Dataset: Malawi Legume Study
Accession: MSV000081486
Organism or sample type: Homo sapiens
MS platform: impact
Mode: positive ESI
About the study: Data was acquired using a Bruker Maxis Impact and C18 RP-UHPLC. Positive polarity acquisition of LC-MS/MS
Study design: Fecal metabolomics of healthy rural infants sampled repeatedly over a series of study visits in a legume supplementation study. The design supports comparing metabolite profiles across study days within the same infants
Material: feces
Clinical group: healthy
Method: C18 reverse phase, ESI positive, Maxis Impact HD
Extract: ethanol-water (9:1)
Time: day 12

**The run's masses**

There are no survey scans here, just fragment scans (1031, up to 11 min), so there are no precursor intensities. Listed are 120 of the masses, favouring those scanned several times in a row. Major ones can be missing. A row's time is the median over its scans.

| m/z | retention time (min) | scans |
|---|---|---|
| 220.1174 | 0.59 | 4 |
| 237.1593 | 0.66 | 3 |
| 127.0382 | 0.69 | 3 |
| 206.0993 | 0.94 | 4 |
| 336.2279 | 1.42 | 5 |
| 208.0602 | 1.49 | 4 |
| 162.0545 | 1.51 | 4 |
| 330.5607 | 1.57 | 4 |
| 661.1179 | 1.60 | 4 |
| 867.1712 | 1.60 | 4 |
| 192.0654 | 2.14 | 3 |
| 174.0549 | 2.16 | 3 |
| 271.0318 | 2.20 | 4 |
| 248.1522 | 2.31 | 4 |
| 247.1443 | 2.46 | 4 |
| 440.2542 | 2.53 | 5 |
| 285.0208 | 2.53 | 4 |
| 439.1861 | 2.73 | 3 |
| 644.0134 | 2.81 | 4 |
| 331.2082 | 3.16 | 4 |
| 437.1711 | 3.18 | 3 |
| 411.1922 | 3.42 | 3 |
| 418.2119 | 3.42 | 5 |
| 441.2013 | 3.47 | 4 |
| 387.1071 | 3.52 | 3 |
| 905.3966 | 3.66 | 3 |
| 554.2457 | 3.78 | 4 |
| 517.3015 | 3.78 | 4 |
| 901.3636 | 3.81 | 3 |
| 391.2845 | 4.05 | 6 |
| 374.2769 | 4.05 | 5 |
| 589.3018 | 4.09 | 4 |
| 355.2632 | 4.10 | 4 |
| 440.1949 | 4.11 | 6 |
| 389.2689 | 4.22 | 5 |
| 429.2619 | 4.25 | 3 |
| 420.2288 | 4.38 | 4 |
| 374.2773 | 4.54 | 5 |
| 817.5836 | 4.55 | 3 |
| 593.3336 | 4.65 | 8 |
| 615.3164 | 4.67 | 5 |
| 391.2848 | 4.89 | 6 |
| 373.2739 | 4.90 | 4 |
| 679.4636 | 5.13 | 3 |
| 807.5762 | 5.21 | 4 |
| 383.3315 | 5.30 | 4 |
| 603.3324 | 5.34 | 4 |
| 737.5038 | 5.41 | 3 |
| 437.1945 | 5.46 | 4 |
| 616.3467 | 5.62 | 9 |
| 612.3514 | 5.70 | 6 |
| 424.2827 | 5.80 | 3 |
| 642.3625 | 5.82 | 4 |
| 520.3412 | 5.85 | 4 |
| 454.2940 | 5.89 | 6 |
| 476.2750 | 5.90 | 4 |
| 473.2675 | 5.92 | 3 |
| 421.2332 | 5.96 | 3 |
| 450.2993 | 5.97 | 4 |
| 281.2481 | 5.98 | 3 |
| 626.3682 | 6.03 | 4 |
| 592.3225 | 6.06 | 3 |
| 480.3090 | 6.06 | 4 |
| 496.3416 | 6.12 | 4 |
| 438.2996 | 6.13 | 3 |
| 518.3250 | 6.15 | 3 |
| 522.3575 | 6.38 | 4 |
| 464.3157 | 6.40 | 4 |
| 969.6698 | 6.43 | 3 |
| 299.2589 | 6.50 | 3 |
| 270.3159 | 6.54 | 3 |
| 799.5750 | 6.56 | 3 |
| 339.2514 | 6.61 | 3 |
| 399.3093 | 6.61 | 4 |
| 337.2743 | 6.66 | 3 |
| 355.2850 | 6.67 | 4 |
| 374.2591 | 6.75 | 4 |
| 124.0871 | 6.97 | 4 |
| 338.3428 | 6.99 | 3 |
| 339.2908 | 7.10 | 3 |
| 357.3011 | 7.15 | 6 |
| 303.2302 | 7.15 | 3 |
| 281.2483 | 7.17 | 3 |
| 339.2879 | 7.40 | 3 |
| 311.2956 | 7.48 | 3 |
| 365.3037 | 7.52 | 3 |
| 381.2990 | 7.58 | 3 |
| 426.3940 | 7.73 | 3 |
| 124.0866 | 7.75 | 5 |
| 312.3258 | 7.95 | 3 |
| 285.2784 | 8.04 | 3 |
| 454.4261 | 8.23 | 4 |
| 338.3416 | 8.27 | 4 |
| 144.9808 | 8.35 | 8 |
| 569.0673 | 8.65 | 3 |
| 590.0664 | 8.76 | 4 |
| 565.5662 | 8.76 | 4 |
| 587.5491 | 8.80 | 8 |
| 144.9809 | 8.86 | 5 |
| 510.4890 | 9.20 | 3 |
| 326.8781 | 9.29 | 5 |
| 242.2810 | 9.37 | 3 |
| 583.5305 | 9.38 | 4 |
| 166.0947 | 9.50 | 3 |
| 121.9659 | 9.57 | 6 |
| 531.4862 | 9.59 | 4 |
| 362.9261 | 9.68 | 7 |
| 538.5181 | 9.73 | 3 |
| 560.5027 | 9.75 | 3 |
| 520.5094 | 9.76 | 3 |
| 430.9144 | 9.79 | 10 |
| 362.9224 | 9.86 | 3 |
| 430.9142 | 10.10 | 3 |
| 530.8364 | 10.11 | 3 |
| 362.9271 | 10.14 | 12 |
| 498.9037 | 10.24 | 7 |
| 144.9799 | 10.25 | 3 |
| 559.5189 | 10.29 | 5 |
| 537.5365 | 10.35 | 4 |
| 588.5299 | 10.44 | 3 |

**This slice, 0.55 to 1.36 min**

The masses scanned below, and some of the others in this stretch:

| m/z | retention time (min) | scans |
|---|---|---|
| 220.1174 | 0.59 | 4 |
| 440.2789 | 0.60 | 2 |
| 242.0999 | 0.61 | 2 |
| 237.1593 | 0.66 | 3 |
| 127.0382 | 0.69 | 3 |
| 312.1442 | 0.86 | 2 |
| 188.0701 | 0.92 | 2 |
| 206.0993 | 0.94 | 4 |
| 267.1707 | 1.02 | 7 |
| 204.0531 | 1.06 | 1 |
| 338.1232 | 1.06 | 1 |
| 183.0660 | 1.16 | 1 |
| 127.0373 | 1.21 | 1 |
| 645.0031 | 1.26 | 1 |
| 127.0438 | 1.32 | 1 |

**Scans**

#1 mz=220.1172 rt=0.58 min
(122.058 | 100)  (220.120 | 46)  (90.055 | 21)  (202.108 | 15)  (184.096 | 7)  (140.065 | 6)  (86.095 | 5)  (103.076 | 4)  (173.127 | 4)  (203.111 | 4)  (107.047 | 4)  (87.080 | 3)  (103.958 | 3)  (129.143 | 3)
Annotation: [M+H]+ of C9H17NO5, probably pantothenic acid, CC(C)(CO)C(O)C(=O)NCCC(=O)O. Confidence 0.86.
Peaks:
- 90.055 = C3H8NO2+ (C6H10O3 lost)
- 103.076 = C5H11O2+ (*C(O)C(C)(C)CO)
- 184.096 = C9H14NO3+ (2 H2O lost)
- 202.108 = C9H16NO4+ (H2O lost)
- 220.120 = C9H18NO5+ precursor
Chance of each structure for C9H17NO5 [M+H]+:
- pantothenic acid, CC(C)(CO)C(O)C(=O)NCCC(=O)O (0.86)
- none of these (0.14)

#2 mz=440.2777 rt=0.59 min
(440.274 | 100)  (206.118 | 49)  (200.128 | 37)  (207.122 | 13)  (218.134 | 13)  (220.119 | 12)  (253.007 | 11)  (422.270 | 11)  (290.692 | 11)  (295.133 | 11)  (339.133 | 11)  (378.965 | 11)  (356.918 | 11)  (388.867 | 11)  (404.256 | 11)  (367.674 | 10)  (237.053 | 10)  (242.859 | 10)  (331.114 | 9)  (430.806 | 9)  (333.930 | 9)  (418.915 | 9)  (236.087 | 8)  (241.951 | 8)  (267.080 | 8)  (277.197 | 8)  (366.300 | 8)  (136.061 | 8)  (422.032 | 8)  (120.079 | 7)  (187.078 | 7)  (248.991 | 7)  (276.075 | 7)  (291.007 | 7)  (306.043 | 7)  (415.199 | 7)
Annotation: Mass differences fit 2 H2O to 404.256. Candidate ion formulas, none certain: C20H43NO7P+, score 0.69. Top candidate: [M+H]+ of C20H42NO7P. Assuming C20H43NO7P+: peaks explained: 422.270 C20H41NO6P+, 404.256 C20H39NO5P+, 295.133 C12H24O6P+, 206.118 C12H16NO2+, 200.128 C10H18NO3+, 136.061 C4H10NO4+.

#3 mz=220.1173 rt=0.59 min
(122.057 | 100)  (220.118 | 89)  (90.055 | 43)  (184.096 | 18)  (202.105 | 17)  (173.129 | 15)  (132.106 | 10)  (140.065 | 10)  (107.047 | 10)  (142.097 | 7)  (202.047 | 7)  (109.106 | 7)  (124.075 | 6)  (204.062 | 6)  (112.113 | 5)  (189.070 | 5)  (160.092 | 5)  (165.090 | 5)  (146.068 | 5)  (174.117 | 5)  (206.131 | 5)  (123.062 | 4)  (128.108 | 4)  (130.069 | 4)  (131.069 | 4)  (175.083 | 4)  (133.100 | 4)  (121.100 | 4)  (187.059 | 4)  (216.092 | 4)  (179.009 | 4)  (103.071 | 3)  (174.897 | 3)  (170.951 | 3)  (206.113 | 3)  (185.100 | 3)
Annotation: Tentatively pantothenic acid, CC(C)(CO)C(O)C(=O)NCCC(=O)O (C9H17NO5, [M+H]+). A better scan would help confirm this. Confidence 0.70.
Peaks:
- 90.055 = C3H8NO2+ (C6H10O3 lost)
- 112.113 = C7H14N+ (C2H4O5 lost)
- 124.075 = C7H10NO+
- 128.108 = C7H14NO+ (C2H4O4 lost)
- 184.096 = C9H14NO3+ (2 H2O lost)
- 220.118 = C9H18NO5+ precursor
Chance of each structure for C9H17NO5 [M+H]+:
- pantothenic acid, CC(C)(CO)C(O)C(=O)NCCC(=O)O (0.70)
- 3-[(3,5-dihydroxy-3-methylpentanoyl)amino]propanoic acid, CC(O)(CCO)CC(=O)NCCC(=O)O (0.03)
- none of these (0.27)

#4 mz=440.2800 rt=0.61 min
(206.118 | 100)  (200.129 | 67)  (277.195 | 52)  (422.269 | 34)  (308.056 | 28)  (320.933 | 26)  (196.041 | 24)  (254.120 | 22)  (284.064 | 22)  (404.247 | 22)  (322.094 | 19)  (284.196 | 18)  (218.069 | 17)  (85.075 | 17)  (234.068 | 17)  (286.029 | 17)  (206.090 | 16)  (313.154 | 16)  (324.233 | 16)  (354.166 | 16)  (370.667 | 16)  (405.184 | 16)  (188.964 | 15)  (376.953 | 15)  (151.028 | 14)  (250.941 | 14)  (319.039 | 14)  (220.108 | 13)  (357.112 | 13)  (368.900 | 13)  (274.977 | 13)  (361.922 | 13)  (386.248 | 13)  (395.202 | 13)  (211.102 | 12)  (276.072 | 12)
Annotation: Mass differences fit H2O to 422.269, 3 H2O to 386.248.

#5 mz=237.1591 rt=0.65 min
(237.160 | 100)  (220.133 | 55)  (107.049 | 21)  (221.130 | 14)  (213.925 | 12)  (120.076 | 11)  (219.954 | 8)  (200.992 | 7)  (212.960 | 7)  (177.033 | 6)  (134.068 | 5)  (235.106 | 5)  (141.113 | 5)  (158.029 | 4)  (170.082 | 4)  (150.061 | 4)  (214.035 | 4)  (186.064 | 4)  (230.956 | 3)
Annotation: Composition C13H21N2O2+; not identified further. A better scan would help confirm this. Confidence 0.94.
Peaks:
- 107.049 = C7H7O+ (C6H14N2O lost)
- 220.133 = C13H18NO2+ (NH3 lost)
- 221.130 = C12H17N2O2+ (CH4 lost)
- 237.160 = C13H21N2O2+ precursor

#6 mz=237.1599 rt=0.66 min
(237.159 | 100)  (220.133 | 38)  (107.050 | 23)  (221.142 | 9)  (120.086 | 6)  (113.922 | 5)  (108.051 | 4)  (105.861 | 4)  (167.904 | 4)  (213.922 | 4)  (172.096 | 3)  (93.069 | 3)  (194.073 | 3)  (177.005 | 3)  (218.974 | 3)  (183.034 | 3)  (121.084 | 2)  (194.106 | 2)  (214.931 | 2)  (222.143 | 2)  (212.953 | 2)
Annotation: Best ion formula, uncertain: C13H21N2O2+. Confidence 0.85.
Peaks:
- 93.069 = C7H9+ (C6H12N2O2 lost)
- 107.050 = C7H7O+ (C6H14N2O lost)
- 220.133 = C13H18NO2+ (NH3 lost)
- 237.159 = C13H21N2O2+ precursor
Chance of each structure for C13H20N2O2 [M+H]+:
- N-(4-aminobutyl)-3-(4-hydroxyphenyl)propanimidic acid, NCCCCNC(=O)CCc1ccc(O)cc1 (0.07)
- NCCCCCNC(=O)Cc1ccc(O)cc1 (in silico) (0.03)
- none of these (0.90)

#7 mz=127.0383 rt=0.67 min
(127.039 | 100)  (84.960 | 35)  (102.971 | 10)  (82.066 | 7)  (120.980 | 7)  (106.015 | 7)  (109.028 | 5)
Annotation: Best ion formula, uncertain: C6H7O3+.

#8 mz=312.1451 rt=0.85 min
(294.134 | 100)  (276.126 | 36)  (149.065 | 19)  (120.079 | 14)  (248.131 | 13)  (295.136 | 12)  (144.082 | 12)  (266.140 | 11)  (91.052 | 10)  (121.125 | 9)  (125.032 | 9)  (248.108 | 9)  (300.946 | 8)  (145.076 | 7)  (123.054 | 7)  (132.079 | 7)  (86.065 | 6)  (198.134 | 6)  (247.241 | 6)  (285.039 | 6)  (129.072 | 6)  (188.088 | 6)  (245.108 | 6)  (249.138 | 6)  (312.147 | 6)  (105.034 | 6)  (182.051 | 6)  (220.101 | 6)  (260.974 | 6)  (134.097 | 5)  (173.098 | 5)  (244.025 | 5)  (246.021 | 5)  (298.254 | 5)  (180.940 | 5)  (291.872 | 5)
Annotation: C15H22NO6+; most likely C15H21NO6 as [M+H]+. No structure assigned. A better scan would help confirm this. Confidence 0.93.
Peaks:
- 105.034 = C7H5O+
- 134.097 = C9H12N+ (C6H10O6 lost)
- 266.140 = C14H20NO4+ (CH2O2 lost)
- 294.134 = C15H20NO5+ (H2O lost)
- 312.147 = C15H22NO6+ precursor
Chance of each structure for C15H21NO6 [M+H]+:
- CC1OC(O)(CNC(Cc2ccccc2)C(=O)O)C(O)C1O (in silico) (0.13)
- CC1OC(O)C(NC(Cc2ccccc2)C(=O)O)C(O)C1O (in silico) (0.03)
- none of these (0.84)

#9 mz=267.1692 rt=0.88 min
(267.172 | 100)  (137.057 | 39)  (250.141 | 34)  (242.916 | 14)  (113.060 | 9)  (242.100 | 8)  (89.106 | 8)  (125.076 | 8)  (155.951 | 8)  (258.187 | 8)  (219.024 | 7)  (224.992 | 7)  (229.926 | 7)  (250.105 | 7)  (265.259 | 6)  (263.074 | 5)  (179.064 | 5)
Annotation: Composition C14H23N2O3+; not identified further. A better scan would help confirm this.

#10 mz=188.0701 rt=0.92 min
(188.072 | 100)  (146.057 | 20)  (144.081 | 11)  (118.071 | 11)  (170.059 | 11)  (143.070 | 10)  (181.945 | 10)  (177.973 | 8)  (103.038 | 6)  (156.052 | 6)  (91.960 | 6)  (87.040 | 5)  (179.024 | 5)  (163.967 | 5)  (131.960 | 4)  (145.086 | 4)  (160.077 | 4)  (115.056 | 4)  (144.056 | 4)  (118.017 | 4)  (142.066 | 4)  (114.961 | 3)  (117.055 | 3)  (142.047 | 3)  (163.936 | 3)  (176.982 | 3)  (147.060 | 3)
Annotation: Composition C11H10NO2+; not identified further.

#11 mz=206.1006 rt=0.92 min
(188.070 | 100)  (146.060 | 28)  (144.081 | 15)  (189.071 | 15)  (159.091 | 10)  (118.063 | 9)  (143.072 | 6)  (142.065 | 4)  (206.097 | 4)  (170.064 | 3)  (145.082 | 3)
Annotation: Low-mass fragments fit 144.081 C10H10N+.

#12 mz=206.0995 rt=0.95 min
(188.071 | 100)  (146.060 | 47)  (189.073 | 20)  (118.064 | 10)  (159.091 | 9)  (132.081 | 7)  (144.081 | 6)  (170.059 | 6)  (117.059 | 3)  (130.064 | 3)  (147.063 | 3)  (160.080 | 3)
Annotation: Low-mass fragments fit 144.081 C10H10N+, 132.081 C9H10N+.

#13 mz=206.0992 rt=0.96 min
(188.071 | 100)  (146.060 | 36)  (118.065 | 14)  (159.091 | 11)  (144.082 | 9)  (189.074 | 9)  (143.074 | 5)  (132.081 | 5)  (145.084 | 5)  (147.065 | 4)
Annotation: Low-mass fragments fit 144.082 C10H10N+, 118.065 C8H8N+.

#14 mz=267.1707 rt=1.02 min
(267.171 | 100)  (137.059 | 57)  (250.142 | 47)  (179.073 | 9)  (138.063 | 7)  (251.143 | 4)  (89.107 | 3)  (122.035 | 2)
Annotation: C14H23N2O3+; most likely C14H22N2O3 as [M+H]+. No structure assigned. A better scan would help confirm this. Confidence 0.79.
Peaks:
- 89.107 = C4H13N2+ (C10H10O3 lost)
- 137.059 = C8H9O2+ (C6H14N2O lost)
- 250.142 = C14H20NO3+ (NH3 lost)
- 267.171 = C14H23N2O3+ precursor
Chance of each structure for C14H22N2O3 [M+H]+:
- COc1cc(CCC(=O)NCCCCN)ccc1O (0.12)
- N-(5-aminopentyl)-3-(3,4-dihydroxyphenyl)propanamide, NCCCCCNC(=O)CCc1ccc(O)c(O)c1 (0.03)
- none of these (0.85)

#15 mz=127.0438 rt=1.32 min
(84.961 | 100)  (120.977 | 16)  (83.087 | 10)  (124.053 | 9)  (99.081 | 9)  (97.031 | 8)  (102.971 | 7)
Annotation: Likely inorganic or metal-containing ion. Confidence 0.80.

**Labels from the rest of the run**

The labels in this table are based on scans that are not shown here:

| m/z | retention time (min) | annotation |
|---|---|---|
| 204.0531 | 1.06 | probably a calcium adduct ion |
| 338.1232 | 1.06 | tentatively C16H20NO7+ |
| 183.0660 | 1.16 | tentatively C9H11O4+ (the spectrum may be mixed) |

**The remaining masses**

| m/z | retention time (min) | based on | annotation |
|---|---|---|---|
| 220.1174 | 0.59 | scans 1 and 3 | likely pantothenic acid, C9H17NO5 [M+H]+ |
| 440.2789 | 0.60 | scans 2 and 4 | unlabelled |
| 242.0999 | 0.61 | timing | probably [M+Na]+ of the molecule that gives 220.1174 (likely pantothenic acid) |
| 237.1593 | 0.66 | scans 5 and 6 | probably C13H21N2O2+ |
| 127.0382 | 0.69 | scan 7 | tentatively C6H7O3+ |
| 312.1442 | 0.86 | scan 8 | probably C15H21NO6 [M+H]+ |
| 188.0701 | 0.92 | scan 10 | probably C11H10NO2+ |
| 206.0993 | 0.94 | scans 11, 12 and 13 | unlabelled |
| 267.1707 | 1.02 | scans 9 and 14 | probably C14H22N2O3 [M+H]+ |
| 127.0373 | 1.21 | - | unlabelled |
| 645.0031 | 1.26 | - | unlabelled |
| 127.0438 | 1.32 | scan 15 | probably an inorganic or metal-containing ion |

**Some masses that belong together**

- At 0.59 min, 2 masses probably come from one molecule, likely pantothenic acid (C9H17NO5): 220.1174 [M+H]+ and 242.0999 [M+Na]+.